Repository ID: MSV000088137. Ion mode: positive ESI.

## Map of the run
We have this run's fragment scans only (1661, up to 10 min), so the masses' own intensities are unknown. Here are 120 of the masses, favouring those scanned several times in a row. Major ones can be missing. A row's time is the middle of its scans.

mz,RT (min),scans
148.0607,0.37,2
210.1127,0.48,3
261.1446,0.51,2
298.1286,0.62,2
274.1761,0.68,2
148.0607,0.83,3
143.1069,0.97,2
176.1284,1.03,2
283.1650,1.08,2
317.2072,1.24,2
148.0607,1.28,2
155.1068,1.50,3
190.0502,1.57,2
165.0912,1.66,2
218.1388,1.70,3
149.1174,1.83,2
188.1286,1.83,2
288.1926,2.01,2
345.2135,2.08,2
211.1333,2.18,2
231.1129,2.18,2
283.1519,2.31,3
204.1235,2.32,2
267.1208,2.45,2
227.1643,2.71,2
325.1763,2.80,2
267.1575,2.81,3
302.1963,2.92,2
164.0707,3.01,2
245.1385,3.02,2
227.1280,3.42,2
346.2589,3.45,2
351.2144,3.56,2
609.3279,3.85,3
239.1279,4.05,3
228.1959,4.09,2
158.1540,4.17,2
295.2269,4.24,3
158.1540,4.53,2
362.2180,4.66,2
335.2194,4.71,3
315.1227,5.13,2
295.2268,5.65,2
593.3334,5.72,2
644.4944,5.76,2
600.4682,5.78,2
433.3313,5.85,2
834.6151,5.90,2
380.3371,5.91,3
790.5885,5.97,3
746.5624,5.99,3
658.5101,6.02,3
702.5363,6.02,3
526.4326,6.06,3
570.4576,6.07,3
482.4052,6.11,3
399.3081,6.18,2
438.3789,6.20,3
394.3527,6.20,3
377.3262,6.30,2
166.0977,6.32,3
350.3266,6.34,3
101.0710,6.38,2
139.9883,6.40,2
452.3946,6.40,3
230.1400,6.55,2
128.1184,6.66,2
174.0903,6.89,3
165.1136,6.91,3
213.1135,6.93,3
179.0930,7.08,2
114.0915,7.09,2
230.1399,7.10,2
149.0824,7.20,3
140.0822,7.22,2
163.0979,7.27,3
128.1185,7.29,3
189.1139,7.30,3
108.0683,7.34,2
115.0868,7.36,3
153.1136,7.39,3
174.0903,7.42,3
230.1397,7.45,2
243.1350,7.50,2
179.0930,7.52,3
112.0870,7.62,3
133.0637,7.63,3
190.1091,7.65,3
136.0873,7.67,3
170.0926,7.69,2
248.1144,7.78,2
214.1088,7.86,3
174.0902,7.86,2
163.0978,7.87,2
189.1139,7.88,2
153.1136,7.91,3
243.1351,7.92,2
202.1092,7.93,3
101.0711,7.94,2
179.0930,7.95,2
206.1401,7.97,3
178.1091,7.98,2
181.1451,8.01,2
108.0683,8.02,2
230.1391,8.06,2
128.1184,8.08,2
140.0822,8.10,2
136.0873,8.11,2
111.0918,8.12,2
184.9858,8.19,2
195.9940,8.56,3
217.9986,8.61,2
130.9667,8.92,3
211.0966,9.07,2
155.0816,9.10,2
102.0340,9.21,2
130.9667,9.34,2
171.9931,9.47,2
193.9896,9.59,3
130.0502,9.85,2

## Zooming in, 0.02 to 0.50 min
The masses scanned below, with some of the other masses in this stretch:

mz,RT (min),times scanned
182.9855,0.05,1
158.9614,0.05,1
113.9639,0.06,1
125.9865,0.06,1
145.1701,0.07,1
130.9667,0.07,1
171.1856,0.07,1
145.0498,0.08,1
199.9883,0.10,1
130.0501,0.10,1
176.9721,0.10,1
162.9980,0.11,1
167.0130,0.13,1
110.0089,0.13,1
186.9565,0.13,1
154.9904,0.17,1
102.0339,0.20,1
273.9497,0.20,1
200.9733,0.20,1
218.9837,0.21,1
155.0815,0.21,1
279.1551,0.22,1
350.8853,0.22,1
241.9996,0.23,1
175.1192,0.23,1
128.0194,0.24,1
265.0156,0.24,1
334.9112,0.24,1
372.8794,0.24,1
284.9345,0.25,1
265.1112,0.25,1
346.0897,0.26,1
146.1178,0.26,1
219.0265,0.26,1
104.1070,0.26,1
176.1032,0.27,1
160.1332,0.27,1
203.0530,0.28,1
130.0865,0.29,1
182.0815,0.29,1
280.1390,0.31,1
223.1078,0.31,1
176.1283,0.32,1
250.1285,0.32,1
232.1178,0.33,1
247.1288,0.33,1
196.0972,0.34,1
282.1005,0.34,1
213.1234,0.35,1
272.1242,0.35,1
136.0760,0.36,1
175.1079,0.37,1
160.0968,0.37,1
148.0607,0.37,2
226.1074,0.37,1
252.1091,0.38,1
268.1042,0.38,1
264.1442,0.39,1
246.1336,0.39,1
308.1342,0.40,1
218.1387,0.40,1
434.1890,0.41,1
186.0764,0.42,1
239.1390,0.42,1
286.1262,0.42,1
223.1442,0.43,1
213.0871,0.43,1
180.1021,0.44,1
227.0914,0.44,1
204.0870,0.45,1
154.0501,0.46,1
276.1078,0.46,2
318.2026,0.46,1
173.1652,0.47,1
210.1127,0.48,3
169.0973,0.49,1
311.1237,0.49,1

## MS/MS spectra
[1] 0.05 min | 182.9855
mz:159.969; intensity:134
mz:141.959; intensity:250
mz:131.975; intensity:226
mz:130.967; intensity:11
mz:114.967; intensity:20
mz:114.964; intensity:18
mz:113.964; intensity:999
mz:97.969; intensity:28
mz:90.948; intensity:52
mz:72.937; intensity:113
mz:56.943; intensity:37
Reads as inorganic or metal-containing ion.

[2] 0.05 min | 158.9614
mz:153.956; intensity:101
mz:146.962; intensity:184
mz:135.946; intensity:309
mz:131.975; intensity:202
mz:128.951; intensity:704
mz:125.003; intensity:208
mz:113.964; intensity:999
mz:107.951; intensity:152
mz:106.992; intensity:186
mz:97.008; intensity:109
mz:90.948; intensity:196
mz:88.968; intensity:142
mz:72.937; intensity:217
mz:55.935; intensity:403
Reads as salt cluster ion.

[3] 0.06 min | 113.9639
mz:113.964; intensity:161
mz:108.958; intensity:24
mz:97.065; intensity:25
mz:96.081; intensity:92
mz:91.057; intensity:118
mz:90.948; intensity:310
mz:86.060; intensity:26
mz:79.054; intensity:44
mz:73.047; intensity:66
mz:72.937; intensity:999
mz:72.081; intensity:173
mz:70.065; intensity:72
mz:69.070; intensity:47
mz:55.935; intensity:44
Reads as iron adduct ion (FeC2H4NO+).

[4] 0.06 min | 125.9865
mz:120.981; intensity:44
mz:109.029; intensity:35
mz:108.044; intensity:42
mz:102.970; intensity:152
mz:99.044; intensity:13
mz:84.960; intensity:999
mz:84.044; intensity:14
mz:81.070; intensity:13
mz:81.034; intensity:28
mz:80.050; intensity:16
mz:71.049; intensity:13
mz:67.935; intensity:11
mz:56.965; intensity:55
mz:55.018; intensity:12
Reads as calcium adduct ion (CaC3H4NO2+).

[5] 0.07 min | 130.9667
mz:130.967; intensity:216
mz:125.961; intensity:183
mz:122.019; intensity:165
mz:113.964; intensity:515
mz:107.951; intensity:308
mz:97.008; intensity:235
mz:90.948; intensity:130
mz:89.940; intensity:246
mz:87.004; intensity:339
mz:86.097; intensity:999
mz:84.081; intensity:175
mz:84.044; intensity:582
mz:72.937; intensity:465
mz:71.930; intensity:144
Reads as iron adduct ion (FeC2H5NO2+).

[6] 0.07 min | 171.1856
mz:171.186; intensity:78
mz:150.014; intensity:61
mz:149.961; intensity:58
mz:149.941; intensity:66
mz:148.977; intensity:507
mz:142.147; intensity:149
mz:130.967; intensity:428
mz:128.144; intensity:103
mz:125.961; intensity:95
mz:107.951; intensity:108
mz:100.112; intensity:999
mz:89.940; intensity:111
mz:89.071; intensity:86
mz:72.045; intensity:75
C10H23N2+; most likely C10H22N2 as [M+H]+. No structure assigned. A better scan would help confirm this.
Peak assignments:
  100.112 C6H14N+
  128.144 C8H18N+
  171.186 C10H23N2+ (precursor)
Ranked candidates for C10H22N2 [M+H]+:
  N,N,N',N'-tetraethylethene-1,2-diamine, CCN(C=CN(CC)CC)CC 16%
  not listed 84%

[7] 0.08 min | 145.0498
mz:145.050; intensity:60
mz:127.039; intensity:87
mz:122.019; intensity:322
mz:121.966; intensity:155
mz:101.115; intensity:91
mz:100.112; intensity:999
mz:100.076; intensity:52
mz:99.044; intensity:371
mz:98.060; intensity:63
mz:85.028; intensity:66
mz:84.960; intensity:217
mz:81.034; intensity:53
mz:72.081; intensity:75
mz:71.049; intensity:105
The ion is C6H9O4+. Some main peaks are unassigned, so the spectrum may be mixed.

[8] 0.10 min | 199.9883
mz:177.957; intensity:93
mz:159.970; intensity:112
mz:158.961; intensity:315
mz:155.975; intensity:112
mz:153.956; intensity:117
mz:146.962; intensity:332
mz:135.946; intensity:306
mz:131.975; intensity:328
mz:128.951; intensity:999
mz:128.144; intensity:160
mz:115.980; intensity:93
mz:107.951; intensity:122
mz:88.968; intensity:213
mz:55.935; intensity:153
Reads as inorganic or metal-containing ion.

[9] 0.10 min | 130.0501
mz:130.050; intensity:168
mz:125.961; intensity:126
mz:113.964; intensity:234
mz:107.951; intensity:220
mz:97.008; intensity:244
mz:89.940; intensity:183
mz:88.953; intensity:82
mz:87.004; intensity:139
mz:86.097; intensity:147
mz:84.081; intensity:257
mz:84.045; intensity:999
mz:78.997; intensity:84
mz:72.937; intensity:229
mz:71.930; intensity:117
C5H8NO3+; most likely C5H7NO3 as [M+H]+. No structure assigned. Some main peaks are unassigned, so the spectrum may be mixed.

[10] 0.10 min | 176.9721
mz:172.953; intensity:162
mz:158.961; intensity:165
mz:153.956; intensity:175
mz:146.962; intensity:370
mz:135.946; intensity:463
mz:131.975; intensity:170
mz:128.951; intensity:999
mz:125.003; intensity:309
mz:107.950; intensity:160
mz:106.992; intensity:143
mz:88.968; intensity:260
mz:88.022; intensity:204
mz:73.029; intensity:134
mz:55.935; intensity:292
Reads as inorganic or metal-containing ion.

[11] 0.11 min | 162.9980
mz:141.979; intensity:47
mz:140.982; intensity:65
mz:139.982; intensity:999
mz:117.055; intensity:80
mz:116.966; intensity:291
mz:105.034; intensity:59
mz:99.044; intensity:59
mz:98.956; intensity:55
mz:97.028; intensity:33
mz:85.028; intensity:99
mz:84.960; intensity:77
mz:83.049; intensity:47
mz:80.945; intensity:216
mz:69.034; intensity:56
Reads as inorganic or metal-containing ion.

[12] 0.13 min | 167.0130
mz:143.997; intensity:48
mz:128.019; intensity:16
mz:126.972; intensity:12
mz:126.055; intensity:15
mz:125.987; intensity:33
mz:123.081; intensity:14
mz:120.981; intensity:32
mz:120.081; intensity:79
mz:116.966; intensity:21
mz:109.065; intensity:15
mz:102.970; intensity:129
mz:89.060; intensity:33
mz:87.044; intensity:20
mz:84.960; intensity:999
Reads as inorganic or metal-containing ion.

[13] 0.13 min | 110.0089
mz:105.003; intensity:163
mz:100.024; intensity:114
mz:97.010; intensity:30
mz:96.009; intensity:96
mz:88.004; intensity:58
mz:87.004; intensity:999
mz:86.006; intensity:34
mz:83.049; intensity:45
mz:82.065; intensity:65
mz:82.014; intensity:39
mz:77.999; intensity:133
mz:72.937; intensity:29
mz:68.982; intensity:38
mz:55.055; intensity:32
Reads as magnesium adduct ion (MgC3H4NO2+).

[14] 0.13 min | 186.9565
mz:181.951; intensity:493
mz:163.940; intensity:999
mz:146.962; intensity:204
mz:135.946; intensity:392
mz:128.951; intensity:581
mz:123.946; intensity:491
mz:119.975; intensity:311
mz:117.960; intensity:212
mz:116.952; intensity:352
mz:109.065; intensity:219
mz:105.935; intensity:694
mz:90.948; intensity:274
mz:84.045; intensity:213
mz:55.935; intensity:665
Reads as inorganic or metal-containing ion.

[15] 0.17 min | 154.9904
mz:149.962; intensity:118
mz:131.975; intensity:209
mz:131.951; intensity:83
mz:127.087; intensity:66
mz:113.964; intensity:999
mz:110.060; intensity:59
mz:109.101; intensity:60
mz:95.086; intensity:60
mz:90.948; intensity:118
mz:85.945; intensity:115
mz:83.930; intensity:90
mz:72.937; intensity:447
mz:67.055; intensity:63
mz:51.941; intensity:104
Reads as inorganic or metal-containing ion.

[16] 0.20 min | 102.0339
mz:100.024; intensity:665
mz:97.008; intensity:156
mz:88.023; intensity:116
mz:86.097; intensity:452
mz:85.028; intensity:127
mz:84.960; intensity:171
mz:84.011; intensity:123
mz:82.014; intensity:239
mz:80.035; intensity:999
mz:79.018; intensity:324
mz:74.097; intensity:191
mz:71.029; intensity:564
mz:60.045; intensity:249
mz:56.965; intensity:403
No formula scored well. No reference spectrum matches.

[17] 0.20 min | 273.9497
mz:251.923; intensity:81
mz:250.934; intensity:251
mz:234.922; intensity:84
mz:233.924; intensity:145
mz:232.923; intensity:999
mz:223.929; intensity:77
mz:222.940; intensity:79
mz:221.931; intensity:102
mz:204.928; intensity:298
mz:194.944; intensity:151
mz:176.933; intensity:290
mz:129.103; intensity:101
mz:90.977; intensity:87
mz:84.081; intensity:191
Reads as inorganic or metal-containing ion.

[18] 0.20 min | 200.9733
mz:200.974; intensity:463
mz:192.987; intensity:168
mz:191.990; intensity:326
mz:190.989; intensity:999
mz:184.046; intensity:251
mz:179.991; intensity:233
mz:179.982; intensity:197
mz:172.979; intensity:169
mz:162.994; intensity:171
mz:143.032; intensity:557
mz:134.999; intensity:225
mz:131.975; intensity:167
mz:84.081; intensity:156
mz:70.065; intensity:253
Reads as calcium adduct ion (CaC8H3NO3+). A better scan would help confirm this.

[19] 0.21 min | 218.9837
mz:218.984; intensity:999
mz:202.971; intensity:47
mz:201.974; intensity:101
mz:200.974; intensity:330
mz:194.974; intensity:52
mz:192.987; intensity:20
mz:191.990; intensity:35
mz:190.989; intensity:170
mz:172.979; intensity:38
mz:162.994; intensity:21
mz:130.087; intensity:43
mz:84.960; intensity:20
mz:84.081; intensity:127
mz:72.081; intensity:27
Best ion formula, uncertain: C7H4N2NaO3S+. This spectrum alone may not be enough to confirm it.
Peak assignments:
  162.994 C5H4N2NaOS+
  190.989 C6H4N2NaO2S+
  218.984 C7H4N2NaO3S+ (precursor)

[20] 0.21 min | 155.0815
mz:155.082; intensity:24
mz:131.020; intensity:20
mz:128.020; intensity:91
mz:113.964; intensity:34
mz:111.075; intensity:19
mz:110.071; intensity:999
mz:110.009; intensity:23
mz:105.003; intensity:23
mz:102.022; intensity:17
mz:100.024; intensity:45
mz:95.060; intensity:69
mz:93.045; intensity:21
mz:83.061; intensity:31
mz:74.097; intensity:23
C7H11N2O2+; most likely C7H10N2O2 as [M+H]+. No structure assigned.

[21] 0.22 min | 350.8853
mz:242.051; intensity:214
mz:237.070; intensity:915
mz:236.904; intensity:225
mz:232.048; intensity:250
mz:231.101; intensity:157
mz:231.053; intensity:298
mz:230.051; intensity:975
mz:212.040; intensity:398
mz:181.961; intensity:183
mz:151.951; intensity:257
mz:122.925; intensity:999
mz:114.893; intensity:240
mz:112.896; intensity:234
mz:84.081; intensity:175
Reads as inorganic or metal-containing ion. A better scan would help confirm this.

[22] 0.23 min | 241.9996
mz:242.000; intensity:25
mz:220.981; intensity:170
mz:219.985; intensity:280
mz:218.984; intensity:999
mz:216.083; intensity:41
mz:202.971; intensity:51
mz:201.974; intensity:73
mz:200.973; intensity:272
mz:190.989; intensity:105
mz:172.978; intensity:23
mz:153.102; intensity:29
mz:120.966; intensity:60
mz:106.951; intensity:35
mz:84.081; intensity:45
Reads as inorganic or metal-containing ion.

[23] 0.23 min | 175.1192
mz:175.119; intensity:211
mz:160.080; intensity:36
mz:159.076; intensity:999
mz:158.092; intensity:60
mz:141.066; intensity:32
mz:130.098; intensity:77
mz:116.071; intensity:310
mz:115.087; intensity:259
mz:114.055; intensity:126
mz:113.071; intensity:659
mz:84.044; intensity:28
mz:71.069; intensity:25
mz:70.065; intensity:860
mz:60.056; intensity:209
[M+H]+ of C6H14N4O2, probably Arginine, NC(N)=NCCCC(N)C(=O)O.
Peak assignments:
  70.065 C4H8N+
  113.071 C5H9N2O+
  114.055 C5H8NO2+
  115.087 C5H11N2O+
  116.071 C5H10NO2+
  130.098 C5H12N3O+
  158.092 C6H12N3O2+
  175.119 C6H15N4O2+ (precursor)
Ranked candidates for C6H14N4O2 [M+H]+:
  Arginine, NC(N)=NCCCC(N)C(=O)O 88%
  not listed 12%

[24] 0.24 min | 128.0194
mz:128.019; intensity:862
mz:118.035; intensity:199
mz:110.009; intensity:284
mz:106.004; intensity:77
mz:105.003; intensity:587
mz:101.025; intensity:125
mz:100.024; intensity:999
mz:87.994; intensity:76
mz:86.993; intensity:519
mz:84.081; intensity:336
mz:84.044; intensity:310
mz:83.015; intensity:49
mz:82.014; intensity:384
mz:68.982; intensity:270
Reads as magnesium adduct ion (MgC3H6NO3+).

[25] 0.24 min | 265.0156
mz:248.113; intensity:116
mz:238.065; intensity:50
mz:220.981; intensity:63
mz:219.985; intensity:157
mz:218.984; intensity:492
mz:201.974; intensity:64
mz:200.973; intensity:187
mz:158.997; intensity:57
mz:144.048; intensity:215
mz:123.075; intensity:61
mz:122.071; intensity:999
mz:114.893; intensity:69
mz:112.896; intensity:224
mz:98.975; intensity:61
Reads as calcium adduct ion (CaC12H10O3Na+). A better scan would help confirm this.

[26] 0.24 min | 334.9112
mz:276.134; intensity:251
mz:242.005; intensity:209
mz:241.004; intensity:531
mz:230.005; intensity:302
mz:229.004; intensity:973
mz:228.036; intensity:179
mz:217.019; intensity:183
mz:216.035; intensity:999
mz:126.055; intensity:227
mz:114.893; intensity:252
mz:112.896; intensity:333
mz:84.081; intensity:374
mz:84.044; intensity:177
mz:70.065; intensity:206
Reads as inorganic or metal-containing ion. A better scan would help confirm this.

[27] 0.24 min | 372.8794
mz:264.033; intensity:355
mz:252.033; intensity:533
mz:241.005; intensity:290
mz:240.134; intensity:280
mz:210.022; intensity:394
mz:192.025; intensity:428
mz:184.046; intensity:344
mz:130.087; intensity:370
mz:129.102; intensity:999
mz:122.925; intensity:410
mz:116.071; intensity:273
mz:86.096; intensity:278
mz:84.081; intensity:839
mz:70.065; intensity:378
By mass alone: 130.087 C6H12NO2+, 129.102 C6H13N2O+, 116.071 C5H10NO2+, 86.096 C5H12N+, 84.081 C5H10N+, 70.065 C4H8N+. No formula scored well. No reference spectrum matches.

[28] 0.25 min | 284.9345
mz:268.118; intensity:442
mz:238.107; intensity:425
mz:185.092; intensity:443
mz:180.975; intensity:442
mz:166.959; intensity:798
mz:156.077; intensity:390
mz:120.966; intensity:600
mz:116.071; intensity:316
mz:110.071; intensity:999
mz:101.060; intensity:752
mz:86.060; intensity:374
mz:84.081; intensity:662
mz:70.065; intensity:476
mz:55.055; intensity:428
By mass alone: 84.081 C5H10N+, 70.065 C4H8N+, 55.055 C4H7+. No formula scored well. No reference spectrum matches.

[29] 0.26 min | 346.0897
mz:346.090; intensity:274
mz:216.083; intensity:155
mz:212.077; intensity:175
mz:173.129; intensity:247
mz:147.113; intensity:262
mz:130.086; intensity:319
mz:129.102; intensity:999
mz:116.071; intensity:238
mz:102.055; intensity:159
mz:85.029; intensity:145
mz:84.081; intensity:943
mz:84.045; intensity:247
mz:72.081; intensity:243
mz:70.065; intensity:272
By mass alone: 147.113 C6H15N2O2+, 130.086 C6H12NO2+, 129.102 C6H13N2O+, 116.071 C5H10NO2+, 102.055 C4H8NO2+, 85.029 C4H5O2+, 84.081 C5H10N+, 84.045 C4H6NO+, 72.081 C4H10N+, 70.065 C4H8N+. No formula scored well. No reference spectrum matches.

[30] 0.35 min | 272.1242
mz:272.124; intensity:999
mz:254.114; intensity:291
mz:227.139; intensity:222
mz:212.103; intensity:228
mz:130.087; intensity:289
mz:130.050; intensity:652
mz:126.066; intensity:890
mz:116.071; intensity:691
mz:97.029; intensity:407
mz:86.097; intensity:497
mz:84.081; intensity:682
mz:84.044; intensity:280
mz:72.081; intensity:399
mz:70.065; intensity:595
Best ion formula, uncertain: C11H18N3O5+.
Peak assignments:
  70.065 C4H8N+
  72.081 C4H10N+
  84.044 C4H6NO+
  84.081 C5H10N+
  86.097 C5H12N+
  97.029 C5H5O2+
  116.071 C5H10NO2+
  126.066 C5H8N3O+
  130.050 C5H8NO3+
  130.087 C6H12NO2+
  212.103 C9H14N3O3+
  254.114 C11H16N3O4+
  272.124 C11H18N3O5+ (precursor)

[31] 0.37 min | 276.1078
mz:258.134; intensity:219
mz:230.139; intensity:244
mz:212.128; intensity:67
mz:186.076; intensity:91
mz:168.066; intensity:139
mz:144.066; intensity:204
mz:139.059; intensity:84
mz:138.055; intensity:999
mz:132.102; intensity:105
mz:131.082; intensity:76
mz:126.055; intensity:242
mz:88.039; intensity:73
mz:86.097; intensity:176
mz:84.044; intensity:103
The ion is C11H18NO7+.
Peak assignments:
  84.044 C4H6NO+
  86.097 C5H12N+
  88.039 C3H6NO2+
  126.055 C6H8NO2+
  132.102 C6H14NO2+
  138.055 C7H8NO2+
  144.066 C6H10NO3+
  168.066 C8H10NO3+
  186.076 C8H12NO4+
Ranked candidates:
  CC(O)=NC1C2OCC(O2)C(O)C1OC(C)C(=O)O as [M+H]+ 18%
  N-Acetylmuramic Acid, CC(=O)NC1C(O)OC(CO)C(O)C1OC(C)C(=O)O as [M+H-H2O]+ 16%
  not listed 66%

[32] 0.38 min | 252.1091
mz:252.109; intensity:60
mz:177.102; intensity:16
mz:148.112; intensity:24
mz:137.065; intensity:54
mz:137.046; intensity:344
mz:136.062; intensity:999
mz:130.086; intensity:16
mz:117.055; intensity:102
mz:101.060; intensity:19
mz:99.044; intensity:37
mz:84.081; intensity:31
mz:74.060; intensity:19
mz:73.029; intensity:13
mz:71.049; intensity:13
[M+H]+ of C10H13N5O3. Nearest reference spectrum Deoxyadenosine, Nc1ncnc2c1ncn2C1CC(O)C(CO)O1; the fit is partial, so an isomer is as likely. The spectrum does not separate it from cordycepin (Nc1ncnc2c1ncn2C1OC(CO)CC1O). Class: Nucleosides, nucleotides, and analogues / Purine nucleosides.
Peak assignments:
  71.049 C4H7O+
  73.029 C3H5O2+
  99.044 C5H7O2+
  117.055 C5H9O3+
  136.062 C5H6N5+
  252.109 C10H14N5O3+ (precursor)

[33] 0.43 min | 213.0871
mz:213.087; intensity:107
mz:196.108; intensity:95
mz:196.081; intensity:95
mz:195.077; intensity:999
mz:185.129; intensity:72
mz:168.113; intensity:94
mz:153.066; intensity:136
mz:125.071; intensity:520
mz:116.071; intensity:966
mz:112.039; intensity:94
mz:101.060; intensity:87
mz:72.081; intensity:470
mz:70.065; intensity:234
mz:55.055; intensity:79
C9H13N2O4+; most likely C9H12N2O4 as [M+H]+. No structure assigned.
Peak assignments:
  55.055 C4H7+
  70.065 C4H8N+
  72.081 C4H10N+
  101.060 C5H9O2+
  112.039 C5H6NO2+
  116.071 C5H10NO2+
  125.071 C6H9N2O+
  153.066 C7H9N2O2+
  195.077 C9H11N2O3+
  213.087 C9H13N2O4+ (precursor)
Ranked candidates for C9H12N2O4 [M+H]+:
  O=C(O)CC1NC(=O)C2CCCN2C1=O 12%
  not listed 88%

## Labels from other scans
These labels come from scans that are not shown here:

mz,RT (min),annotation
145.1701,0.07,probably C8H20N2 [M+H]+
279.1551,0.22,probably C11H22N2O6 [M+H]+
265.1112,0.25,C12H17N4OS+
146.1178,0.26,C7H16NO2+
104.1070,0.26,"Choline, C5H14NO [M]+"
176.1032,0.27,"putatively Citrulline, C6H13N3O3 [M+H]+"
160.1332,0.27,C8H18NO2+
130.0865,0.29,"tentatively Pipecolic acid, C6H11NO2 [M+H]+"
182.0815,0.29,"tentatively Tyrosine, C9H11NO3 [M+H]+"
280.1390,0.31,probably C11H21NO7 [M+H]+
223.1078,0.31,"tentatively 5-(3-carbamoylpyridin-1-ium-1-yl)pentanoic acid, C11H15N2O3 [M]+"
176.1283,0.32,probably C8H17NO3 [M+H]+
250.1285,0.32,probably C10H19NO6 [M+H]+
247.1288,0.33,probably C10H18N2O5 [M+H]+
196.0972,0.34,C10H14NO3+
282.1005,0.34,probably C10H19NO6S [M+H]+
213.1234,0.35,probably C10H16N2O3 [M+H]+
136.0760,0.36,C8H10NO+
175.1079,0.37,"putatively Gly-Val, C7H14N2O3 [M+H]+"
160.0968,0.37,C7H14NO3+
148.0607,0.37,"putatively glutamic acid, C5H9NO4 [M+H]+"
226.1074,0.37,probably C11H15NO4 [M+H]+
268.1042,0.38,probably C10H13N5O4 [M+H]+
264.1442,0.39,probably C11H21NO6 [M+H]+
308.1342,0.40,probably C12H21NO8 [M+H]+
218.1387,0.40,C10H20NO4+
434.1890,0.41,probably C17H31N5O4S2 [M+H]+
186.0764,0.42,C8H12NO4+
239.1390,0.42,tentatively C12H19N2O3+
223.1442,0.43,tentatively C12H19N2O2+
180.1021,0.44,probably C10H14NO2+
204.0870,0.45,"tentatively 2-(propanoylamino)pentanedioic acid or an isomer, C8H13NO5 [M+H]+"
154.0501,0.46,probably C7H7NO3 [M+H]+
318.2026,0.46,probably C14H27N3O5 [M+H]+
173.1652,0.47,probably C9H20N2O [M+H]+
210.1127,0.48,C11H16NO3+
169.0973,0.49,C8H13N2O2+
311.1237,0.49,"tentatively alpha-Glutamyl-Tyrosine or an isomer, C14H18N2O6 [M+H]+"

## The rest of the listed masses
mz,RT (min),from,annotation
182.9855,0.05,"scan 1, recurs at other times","probably an inorganic or metal-containing ion (perhaps background, or a peak's tail)"
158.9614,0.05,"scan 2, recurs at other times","probably a salt cluster ion (perhaps background, or a peak's tail)"
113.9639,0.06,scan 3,probably an iron adduct ion
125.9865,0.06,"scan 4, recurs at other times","probably a calcium adduct ion (perhaps background, or a peak's tail)"
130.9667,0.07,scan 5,probably an iron adduct ion
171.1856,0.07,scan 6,probably C10H22N2 [M+H]+
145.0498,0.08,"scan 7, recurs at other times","probably C6H9O4+ (the spectrum may be mixed) (perhaps background, or a peak's tail)"
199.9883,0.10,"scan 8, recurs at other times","probably an inorganic or metal-containing ion (perhaps background, or a peak's tail)"
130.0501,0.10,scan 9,probably C5H7NO3 [M+H]+ (the spectrum may be mixed)
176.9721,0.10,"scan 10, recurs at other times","probably an inorganic or metal-containing ion (perhaps background, or a peak's tail)"
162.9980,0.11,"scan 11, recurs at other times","probably an inorganic or metal-containing ion (perhaps background, or a peak's tail)"
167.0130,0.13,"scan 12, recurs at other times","probably an inorganic or metal-containing ion (perhaps background, or a peak's tail)"
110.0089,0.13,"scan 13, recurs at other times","probably a magnesium adduct ion (perhaps background, or a peak's tail)"
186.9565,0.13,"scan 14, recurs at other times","probably an inorganic or metal-containing ion (perhaps background, or a peak's tail)"
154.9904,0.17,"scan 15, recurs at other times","probably an inorganic or metal-containing ion (perhaps background, or a peak's tail)"
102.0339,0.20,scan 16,not assigned
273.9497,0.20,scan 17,probably an inorganic or metal-containing ion
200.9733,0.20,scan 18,probably a calcium adduct ion
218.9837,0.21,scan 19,tentatively C7H4N2NaO3S+
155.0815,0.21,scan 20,probably C7H10N2O2 [M+H]+
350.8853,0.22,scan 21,probably an inorganic or metal-containing ion
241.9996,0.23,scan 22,probably an inorganic or metal-containing ion
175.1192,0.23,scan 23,"likely Arginine, C6H14N4O2 [M+H]+"
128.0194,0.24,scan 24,probably a magnesium adduct ion
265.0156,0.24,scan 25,probably a calcium adduct ion
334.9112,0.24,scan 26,probably an inorganic or metal-containing ion
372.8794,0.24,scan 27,not assigned
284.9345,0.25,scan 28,not assigned
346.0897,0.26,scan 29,not assigned
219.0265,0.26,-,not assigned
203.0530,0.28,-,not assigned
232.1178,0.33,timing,probably [M+H-H2O]+ of the molecule that gives 250.1285 (C10H19NO6)
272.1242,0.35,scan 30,tentatively C11H18N3O5+
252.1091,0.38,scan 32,"tentatively Deoxyadenosine or an isomer, C10H13N5O3 [M+H]+"
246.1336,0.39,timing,probably [M+H-H2O]+ of the molecule that gives 264.1442 (C11H21NO6)
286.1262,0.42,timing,probably [M+Na]+ of the molecule that gives 264.1442 (C11H21NO6)
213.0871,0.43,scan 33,probably C9H12N2O4 [M+H]+
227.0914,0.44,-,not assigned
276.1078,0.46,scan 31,C11H18NO7+

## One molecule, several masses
- At 0.32 min, 2 masses probably come from one molecule, C10H19NO6: 250.1285 [M+H]+ and 232.1178 [M+H-H2O]+.
- At 0.39 min, 3 masses probably come from one molecule, C11H21NO6: 264.1442 [M+H]+, 286.1262 [M+Na]+ and 246.1336 [M+H-H2O]+.